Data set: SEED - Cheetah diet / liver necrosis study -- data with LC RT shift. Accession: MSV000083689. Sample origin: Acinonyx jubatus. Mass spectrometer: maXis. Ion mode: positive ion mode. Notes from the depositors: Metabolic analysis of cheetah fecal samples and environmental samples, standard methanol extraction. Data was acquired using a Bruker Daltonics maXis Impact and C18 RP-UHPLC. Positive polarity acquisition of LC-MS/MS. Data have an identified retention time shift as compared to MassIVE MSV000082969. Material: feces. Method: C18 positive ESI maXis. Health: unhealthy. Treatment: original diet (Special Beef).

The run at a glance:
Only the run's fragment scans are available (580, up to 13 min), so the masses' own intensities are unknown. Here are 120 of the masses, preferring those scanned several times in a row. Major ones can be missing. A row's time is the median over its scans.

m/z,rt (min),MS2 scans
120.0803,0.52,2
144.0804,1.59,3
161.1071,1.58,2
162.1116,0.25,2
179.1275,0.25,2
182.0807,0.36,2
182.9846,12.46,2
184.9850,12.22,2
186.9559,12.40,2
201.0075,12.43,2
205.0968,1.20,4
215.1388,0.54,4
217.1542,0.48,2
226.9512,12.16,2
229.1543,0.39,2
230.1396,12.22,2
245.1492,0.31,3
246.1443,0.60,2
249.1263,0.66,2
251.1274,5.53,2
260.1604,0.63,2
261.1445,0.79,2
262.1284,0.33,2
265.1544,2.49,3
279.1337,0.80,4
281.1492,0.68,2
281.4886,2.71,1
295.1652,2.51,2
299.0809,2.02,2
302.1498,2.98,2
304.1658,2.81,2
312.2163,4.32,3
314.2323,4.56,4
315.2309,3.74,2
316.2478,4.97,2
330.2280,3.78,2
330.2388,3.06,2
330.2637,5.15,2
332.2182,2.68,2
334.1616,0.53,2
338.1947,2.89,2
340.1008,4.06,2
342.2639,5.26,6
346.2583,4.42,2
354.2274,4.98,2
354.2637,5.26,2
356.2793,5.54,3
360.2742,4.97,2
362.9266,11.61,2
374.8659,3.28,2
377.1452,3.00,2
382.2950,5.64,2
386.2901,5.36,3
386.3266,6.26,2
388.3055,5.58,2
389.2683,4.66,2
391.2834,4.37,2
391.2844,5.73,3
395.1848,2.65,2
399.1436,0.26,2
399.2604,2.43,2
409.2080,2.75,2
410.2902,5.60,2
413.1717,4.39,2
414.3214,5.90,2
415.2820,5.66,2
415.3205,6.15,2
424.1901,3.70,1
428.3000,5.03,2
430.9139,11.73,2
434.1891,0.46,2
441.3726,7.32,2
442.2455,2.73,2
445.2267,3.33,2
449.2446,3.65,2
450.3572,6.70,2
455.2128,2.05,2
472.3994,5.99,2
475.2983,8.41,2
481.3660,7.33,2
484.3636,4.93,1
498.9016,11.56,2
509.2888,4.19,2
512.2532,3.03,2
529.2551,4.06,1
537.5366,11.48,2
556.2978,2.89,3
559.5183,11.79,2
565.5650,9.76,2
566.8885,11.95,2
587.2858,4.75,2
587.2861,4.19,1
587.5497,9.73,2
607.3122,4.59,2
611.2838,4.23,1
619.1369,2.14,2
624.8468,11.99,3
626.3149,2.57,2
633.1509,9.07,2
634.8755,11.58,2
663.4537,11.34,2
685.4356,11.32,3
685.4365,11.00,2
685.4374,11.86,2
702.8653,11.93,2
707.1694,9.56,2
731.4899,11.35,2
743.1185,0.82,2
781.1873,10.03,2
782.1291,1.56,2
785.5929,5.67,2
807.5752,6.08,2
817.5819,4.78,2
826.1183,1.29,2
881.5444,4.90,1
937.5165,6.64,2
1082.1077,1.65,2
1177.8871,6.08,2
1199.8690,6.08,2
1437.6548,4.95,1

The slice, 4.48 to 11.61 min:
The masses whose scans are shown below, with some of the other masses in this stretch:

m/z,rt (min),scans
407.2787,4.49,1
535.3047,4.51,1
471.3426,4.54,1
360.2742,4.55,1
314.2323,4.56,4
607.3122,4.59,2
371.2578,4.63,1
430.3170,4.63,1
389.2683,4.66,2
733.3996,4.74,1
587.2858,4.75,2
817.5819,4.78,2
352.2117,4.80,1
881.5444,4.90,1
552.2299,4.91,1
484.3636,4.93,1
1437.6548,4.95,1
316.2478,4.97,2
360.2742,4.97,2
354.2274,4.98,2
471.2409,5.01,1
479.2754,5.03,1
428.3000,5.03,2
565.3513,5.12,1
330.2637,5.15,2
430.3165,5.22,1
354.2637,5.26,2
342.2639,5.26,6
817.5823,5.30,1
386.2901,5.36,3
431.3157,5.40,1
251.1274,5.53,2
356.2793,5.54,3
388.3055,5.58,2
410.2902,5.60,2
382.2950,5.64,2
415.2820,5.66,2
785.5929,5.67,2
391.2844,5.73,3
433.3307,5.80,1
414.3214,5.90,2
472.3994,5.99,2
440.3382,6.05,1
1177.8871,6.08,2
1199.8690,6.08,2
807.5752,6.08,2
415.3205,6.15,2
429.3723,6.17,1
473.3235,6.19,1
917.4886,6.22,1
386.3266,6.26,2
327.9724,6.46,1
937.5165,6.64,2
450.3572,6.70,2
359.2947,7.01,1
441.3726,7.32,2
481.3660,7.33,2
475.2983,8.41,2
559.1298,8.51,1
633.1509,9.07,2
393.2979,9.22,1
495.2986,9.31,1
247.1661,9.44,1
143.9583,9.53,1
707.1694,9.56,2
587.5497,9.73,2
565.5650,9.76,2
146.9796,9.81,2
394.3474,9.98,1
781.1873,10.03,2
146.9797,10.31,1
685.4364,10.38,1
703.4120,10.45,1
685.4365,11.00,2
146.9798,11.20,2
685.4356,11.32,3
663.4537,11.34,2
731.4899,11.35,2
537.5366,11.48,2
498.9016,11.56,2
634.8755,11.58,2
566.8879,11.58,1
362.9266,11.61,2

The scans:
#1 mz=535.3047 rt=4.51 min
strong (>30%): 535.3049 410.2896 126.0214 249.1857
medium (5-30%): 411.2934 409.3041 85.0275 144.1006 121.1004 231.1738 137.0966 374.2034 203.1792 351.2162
Likely formula C25H46N2O8S ([M+H]+, ion C25H47N2O8S+).
Fragment ions:
85.0275: C4H5O2+
121.1004: C9H13+
126.0214: C2H8NO3S+
137.0966: C9H13O+
144.1006: C7H14NO2+
203.1792: C15H23+
231.1738: C16H23O+
351.2162: C20H31O5+
409.3041: C23H41N2O4+
410.2896: C23H40NO5+
535.3049: precursor
Possible structures for C25H46N2O8S [M+H]+ (probability):
C[N+](C)(C)CC(CC(=O)[O-])OC(=O)CCCCCCCC=CCCCCCC(=O)NCCS(=O)(=O)O (in silico) (0.22)
none of these (0.78)

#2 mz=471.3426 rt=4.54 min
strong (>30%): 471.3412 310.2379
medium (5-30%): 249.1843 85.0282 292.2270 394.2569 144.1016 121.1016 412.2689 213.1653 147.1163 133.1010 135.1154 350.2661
Tentative composition C25H47N2O6+.
Fragment ions:
85.0282: C4H5O2+
121.1016: C9H13+
133.1010: C10H13+
144.1016: C7H14NO2+
147.1163: C11H15+
249.1843: C16H25O2+
292.2270: C18H30NO2+
310.2379: C18H32NO3+
394.2569: C22H36NO5+
412.2689: C22H38NO6+
471.3412: precursor

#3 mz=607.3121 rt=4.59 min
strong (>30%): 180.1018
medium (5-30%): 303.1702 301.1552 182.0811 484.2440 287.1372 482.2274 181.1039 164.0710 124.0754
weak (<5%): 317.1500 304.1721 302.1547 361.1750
Likely formula C33H42N4O7 ([M+H]+, ion C33H43N4O7+).
Fragment ions:
124.0754: C7H10NO+
164.0710: C9H10NO2+
180.1018: C10H14NO2+
182.0811: C9H12NO3+
287.1372: C16H19N2O3+
301.1552: C17H21N2O3+
303.1702: C17H23N2O3+
317.1500: C17H21N2O4+
482.2274: C26H32N3O6+
484.2440: C26H34N3O6+

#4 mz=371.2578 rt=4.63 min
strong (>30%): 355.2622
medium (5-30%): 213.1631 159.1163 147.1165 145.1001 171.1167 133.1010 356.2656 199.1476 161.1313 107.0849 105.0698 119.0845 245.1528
Ion formula C24H35O3+; adduct and structure open.
Fragment ions:
105.0698: C8H9+
107.0849: C8H11+
119.0845: C9H11+
133.1010: C10H13+
145.1001: C11H13+
147.1165: C11H15+
159.1163: C12H15+
161.1313: C12H17+
171.1167: C13H15+
199.1476: C15H19+
213.1631: C16H21+
245.1528: C16H21O2+

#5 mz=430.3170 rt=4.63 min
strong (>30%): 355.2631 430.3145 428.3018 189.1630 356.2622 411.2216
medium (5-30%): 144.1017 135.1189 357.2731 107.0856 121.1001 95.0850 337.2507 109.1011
Fragments with one fitting formula: 144.1017 C7H14NO2+, 121.1001 C9H13+, 109.1011 C8H13+, 107.0856 C8H11+, 95.0850 C7H11+.

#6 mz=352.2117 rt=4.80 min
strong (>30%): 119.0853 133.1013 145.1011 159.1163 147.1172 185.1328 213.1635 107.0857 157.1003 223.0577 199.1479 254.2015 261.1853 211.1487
Tentative composition C19H30NO5+.
Fragment ions:
107.0857: C8H11+
119.0853: C9H11+
133.1013: C10H13+
145.1011: C11H13+
147.1172: C11H15+
157.1003: C12H13+
159.1163: C12H15+
185.1328: C14H17+
199.1479: C15H19+
213.1635: C16H21+
261.1853: C17H25O2+

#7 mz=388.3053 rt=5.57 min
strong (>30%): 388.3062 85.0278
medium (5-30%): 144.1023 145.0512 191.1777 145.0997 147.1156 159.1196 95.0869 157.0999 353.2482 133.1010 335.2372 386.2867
acylcarnitine; CAR 14:0;O; C21H41NO5; [M+H]+.
Fragment ions:
85.0278: C4H5O2+
133.1010: C10H13+
144.1023: C7H14NO2+
147.1156: C11H15+
157.0999: C12H13+
388.3062: precursor

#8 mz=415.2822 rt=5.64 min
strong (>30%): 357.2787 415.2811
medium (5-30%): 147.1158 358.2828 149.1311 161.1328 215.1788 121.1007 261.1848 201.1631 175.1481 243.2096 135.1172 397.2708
ChenoDeoxyCholic acid, CC(CCC(=O)O)C1CCC2C3C(O)CC4CC(O)CCC4(C)C3CCC12C or a close isomer (C24H40O4, [M+Na]+).
Fragment ions:
121.1007: C9H13+
135.1172: C10H15+
147.1158: C11H15+
149.1311: C11H17+
161.1328: C12H17+
175.1481: C13H19+
201.1631: C15H21+
215.1788: C16H23+
243.2096: C18H27+
261.1848: C17H25O2+
357.2787: C24H37O2+
397.2708: C24H38NaO3+
415.2811: precursor

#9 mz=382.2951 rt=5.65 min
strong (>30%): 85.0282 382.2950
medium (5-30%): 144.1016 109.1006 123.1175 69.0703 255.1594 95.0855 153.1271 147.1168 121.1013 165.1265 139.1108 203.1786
Level 3: CAR 15:2 | C22H39NO4 | [M+H]+. Double-bond position and branching are not determined.
Fragment ions:
69.0703: C5H9+
85.0282: C4H5O2+
95.0855: C7H11+
109.1006: C8H13+
121.1013: C9H13+
139.1108: C9H15O+
144.1016: C7H14NO2+
147.1168: C11H15+
153.1271: C10H17O+
165.1265: C11H17O+
203.1786: C15H23+
255.1594: C14H23O4+
382.2950: precursor

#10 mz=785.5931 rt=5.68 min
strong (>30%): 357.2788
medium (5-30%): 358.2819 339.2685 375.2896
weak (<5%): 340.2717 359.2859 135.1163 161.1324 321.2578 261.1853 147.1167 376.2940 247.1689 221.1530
Appears at about the same time as scan 8, and the two masses fit one molecule, C24H40O4, as [M+Na]+ there and [2M+H]+ here. The ion is then C48H81O8+.
Fragment ions:
339.2685: C24H35O+
357.2788: C24H37O2+
375.2896: C24H39O3+

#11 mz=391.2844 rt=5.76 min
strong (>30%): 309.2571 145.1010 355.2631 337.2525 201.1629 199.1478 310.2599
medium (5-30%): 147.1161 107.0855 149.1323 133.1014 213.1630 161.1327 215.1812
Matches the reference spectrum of 12-Ketolithocholic acid. Formula C24H38O4, ion [M+H]+, structure CC(CCC(=O)O)C1CCC2C3CCC4CC(O)CCC4(C)C3CC(=O)C12C.
Fragment ions:
107.0855: C8H11+
133.1014: C10H13+
145.1010: C11H13+
147.1161: C11H15+
149.1323: C11H17+
161.1327: C12H17+
199.1478: C15H19+
201.1629: C15H21+
213.1630: C16H21+
309.2571: C23H33+
337.2525: C24H33O+
355.2631: C24H35O2+

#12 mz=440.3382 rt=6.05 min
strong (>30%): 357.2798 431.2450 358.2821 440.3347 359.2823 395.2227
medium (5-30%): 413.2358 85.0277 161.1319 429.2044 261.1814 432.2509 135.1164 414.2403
Fragments with one fitting formula: 161.1319 C12H17+, 135.1164 C10H15+, 85.0277 C4H5O2+.

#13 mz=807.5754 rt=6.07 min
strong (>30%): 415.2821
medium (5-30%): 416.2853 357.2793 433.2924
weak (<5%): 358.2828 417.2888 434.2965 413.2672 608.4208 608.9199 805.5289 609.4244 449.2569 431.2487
Ion formula C48H80NaO8+; adduct and structure open.
Fragment ions:
357.2793: C24H37O2+

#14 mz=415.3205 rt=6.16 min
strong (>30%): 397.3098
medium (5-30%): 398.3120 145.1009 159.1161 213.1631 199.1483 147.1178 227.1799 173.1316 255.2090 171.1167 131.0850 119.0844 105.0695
Putatively trihydroxycholestanoic acid (C27H46O5, [M+H-2H2O]+): C1C(O)CCC2(C)C1CC(O)C1C2CC(O)C2(C)C(C(C)CCCC(C)C(=O)O)CCC12.
Fragment ions:
105.0695: C8H9+
119.0844: C9H11+
131.0850: C10H11+
145.1009: C11H13+
159.1161: C12H15+
171.1167: C13H15+
173.1316: C13H17+
199.1483: C15H19+
213.1631: C16H21+
255.2090: C19H27+
397.3098: C27H41O2+

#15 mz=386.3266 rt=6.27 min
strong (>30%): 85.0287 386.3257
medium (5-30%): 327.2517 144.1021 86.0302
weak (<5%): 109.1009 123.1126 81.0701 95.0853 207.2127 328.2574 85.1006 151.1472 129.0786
Fragments are those of a acylcarnitine. Mass fits CAR 15:0, C22H43NO4, as [M+H]+. The spectrum gives chain length, not branching or attachment site.
Fragment ions:
81.0701: C6H9+
85.0287: C4H5O2+
109.1009: C8H13+
144.1021: C7H14NO2+
327.2517: C19H35O4+
386.3257: precursor

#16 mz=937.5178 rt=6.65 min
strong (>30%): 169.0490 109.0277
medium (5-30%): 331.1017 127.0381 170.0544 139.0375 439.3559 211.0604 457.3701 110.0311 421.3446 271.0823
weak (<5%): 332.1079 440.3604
Ion formula C49H77O17+; adduct and structure open.
Fragment ions:
109.0277: C6H5O2+
127.0381: C6H7O3+
169.0490: C8H9O4+
211.0604: C10H11O5+
331.1017: C14H19O9+
421.3446: C30H45O+
439.3559: C30H47O2+

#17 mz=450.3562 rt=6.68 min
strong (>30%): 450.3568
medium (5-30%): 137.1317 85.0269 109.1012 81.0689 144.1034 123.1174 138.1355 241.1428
Ion formula C27H48NO4+; adduct and structure open.
Fragment ions:
81.0689: C6H9+
109.1012: C8H13+
123.1174: C9H15+
137.1317: C10H17+
241.1428: C13H21O4+
450.3568: precursor

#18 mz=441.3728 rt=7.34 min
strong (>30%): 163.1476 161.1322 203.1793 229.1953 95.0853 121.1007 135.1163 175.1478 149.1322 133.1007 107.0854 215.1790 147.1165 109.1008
C30H48O2, seen as [M+H]+. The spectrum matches Soyaspongenol C, C(O)C1(C)C(O)CCC2(C)C1CCC1(C)C2CC=C2C3CC(C)(C)C=CC3(C)CCC21C (MSI level 2).
Fragment ions:
95.0853: C7H11+
107.0854: C8H11+
109.1008: C8H13+
121.1007: C9H13+
133.1007: C10H13+
135.1163: C10H15+
147.1165: C11H15+
149.1322: C11H17+
161.1322: C12H17+
163.1476: C12H19+
175.1478: C13H19+
203.1793: C15H23+
215.1790: C16H23+
229.1953: C17H25+

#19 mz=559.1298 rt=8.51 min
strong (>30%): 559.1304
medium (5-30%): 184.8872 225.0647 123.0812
Tentative composition C25H27N4O7S2+. This scan alone may not settle the call.

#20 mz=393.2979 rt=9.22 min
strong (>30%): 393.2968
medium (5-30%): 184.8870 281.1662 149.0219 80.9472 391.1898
Tentative composition C22H42NaO4+. This scan alone may not settle the call.

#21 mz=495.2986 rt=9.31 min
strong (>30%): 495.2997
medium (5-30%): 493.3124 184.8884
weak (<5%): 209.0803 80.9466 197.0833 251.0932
Tentative composition C33H39N2O2+. This scan alone may not settle the call.

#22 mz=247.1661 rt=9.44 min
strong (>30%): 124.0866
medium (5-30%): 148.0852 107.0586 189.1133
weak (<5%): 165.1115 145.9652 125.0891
Tentative composition C12H19N6+. This spectrum alone may not be enough to confirm it.
Fragment ions:
124.0866: C6H10N3+
189.1133: C10H13N4+

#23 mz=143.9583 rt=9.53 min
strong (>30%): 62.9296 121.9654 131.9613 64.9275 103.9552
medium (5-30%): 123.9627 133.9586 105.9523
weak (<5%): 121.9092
Likely inorganic or metal-containing ion.

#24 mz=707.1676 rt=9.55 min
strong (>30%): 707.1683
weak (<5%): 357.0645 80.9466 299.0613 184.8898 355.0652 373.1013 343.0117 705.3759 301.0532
Likely siloxane background ion. This scan alone may not settle the call.

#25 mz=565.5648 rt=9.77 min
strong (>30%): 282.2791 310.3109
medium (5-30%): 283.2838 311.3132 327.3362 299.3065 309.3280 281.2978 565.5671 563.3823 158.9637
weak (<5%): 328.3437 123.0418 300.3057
Tentative composition C36H73N2O2+. This spectrum alone may not be enough to confirm it.
Fragment ions:
282.2791: C18H36NO+
310.3109: C20H40NO+
327.3362: C20H43N2O+
565.5671: precursor
Possible structures for C36H72N2O2 [M+H]+ (probability):
N-[2-(hexadecanoylamino)ethyl]octadecanamide, CCCCCCCCCCCCCCCCCC(=O)NCCNC(=O)CCCCCCCCCCCCCCC (0.11)
CCCCCCCCCCCCCCCC(=O)NCCN(CC)C(=O)CCCCCCCCCCCCCCC (in silico) (0.05)
none of these (0.84)

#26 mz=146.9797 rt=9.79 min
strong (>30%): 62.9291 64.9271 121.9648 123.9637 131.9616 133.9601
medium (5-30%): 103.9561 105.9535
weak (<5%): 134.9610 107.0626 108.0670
Likely inorganic or metal-containing ion.

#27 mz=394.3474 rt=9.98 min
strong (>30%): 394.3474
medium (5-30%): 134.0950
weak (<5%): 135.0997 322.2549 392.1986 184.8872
Tentative composition C28H44N+.

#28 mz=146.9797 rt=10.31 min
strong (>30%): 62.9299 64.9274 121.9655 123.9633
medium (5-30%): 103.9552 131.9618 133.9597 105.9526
Likely inorganic or metal-containing ion.

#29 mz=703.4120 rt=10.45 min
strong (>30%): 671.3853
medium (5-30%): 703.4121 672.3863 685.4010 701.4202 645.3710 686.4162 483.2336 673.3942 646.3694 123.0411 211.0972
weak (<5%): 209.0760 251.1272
Losses from the precursor: H2O to 685.4010, CH4O to 671.3853.

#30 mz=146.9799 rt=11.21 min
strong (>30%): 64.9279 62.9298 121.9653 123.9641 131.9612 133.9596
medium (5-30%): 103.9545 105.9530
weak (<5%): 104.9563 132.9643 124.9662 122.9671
Likely inorganic or metal-containing ion.

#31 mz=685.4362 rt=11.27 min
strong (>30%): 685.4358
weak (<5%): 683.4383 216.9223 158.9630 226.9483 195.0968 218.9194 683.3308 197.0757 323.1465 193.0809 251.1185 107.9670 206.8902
Tentative composition C42H63NaO4P+. This scan alone may not settle the call.

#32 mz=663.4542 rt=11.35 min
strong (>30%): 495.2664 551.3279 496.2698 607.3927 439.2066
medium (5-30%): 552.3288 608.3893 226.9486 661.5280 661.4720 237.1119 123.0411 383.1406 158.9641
Neutral formula C42H63O4P ([M+H]+); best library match Tris(2,4-di-tert-butylphenyl)phosphate, SMILES CC(C)(C)c1ccc(OP(=O)(Oc2ccc(C(C)(C)C)cc2C(C)(C)C)Oc2ccc(C(C)(C)C)cc2C(C)(C)C)c(C(C)(C)C)c1.
Fragment ions:
383.1406: C22H24O4P+
495.2664: C30H40O4P+
551.3279: C34H48O4P+

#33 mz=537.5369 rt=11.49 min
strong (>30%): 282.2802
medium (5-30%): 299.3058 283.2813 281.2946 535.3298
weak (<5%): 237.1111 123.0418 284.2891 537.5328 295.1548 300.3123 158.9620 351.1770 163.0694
Tentative composition C34H69N2O2+. This scan alone may not settle the call.

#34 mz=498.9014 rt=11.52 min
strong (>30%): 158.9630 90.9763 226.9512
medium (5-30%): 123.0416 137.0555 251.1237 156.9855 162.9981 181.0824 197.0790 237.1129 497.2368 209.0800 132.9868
Likely salt cluster ion.

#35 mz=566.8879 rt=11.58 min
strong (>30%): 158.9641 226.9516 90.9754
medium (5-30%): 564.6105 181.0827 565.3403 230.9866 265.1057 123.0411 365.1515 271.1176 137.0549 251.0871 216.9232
Likely salt cluster ion.

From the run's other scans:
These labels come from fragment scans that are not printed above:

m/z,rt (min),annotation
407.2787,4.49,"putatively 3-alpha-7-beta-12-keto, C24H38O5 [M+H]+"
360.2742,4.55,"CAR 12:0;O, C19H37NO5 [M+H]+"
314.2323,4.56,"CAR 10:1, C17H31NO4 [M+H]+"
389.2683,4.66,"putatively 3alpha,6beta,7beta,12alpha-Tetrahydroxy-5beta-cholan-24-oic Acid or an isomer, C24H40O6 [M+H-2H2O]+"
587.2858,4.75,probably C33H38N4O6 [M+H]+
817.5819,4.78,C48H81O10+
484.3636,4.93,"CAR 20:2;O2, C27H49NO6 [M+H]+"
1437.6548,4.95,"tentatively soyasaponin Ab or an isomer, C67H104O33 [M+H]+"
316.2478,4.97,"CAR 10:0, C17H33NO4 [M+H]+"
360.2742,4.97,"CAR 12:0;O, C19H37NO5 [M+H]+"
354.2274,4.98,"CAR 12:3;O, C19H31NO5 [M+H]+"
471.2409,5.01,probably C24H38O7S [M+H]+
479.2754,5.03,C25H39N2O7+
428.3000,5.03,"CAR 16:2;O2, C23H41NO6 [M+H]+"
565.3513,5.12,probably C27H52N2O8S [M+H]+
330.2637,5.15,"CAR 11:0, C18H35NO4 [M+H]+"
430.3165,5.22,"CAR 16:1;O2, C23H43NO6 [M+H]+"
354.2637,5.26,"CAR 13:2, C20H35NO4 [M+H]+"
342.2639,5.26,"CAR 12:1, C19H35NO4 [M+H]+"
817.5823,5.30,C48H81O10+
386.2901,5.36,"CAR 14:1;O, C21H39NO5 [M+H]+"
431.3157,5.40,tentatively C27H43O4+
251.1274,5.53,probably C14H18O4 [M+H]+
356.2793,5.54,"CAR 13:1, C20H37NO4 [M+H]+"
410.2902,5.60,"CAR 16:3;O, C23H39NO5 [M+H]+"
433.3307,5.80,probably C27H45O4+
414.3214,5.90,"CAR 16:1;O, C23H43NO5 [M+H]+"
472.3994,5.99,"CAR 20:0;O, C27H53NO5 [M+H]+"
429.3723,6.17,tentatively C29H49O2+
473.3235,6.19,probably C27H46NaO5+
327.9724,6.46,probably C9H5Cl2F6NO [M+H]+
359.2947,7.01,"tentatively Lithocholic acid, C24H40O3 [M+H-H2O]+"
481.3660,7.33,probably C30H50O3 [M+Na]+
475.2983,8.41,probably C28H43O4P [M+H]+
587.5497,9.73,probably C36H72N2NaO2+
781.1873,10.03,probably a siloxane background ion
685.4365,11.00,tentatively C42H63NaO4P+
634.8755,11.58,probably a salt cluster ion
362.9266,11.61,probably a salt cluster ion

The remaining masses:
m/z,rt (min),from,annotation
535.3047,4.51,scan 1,probably C25H46N2O8S [M+H]+
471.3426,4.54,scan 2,tentatively C25H47N2O6+
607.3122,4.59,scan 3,probably C33H42N4O7 [M+H]+
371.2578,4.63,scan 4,C24H35O3+
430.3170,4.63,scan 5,unknown
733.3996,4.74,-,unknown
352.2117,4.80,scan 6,tentatively C19H30NO5+
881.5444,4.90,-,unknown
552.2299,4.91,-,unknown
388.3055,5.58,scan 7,"CAR 14:0;O, C21H41NO5 [M+H]+"
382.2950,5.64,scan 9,"CAR 15:2, C22H39NO4 [M+H]+"
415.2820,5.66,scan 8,"ChenoDeoxyCholic acid or an isomer, C24H40O4 [M+Na]+"
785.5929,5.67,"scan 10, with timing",probably [2M+H]+ of the molecule that gives 415.2820 (ChenoDeoxyCholic acid or an isomer)
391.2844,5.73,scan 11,"putatively 12-Ketolithocholic acid, C24H38O4 [M+H]+"
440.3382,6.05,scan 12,unknown
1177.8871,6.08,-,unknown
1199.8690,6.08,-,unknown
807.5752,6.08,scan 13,C48H80NaO8+
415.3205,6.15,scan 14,"putatively trihydroxycholestanoic acid, C27H46O5 [M+H-2H2O]+"
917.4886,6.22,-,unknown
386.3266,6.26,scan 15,"CAR 15:0, C22H43NO4 [M+H]+"
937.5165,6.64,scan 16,C49H77O17+
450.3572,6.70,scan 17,C27H48NO4+
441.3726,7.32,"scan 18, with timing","putatively Soyaspongenol C, C30H48O2 [M+H]+, though it may just be [M+H-H2O]+ of the molecule that gives 481.3660 (C30H50O3)"
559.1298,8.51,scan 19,tentatively C25H27N4O7S2+
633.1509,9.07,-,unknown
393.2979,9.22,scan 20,tentatively C22H42NaO4+
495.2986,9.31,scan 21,tentatively C33H39N2O2+
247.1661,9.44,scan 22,tentatively C12H19N6+
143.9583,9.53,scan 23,probably an inorganic or metal-containing ion
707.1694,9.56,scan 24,probably a siloxane background ion
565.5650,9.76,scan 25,tentatively C36H73N2O2+
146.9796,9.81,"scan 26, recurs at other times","probably an inorganic or metal-containing ion (perhaps background, or a peak's tail)"
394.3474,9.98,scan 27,tentatively C28H44N+
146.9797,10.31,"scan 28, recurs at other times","probably an inorganic or metal-containing ion (perhaps background, or a peak's tail)"
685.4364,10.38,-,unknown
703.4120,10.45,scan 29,unknown
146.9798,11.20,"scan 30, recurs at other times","probably an inorganic or metal-containing ion (perhaps background, or a peak's tail)"
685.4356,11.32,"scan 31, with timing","probably [M+Na]+ of the molecule that gives 663.4537 (putatively Tris(2,4-di-tert-butylphenyl)phosphate), usually a lab contaminant"
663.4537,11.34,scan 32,"putatively Tris(2,4-di-tert-butylphenyl)phosphate, C42H63O4P [M+H]+, usually a lab contaminant"
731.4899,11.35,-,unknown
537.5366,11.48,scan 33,tentatively C34H69N2O2+
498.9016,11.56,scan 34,probably a salt cluster ion
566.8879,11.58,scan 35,probably a salt cluster ion

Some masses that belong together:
- At 5.66 min, 2 masses probably come from one molecule, ChenoDeoxyCholic acid or an isomer (C24H40O4): 415.2820 [M+Na]+ and 785.5929 [2M+H]+.
- At 11.34 min, 2 masses probably come from one molecule, putatively Tris(2,4-di-tert-butylphenyl)phosphate (C42H63O4P), usually a lab contaminant: 663.4537 [M+H]+ and 685.4356 [M+Na]+.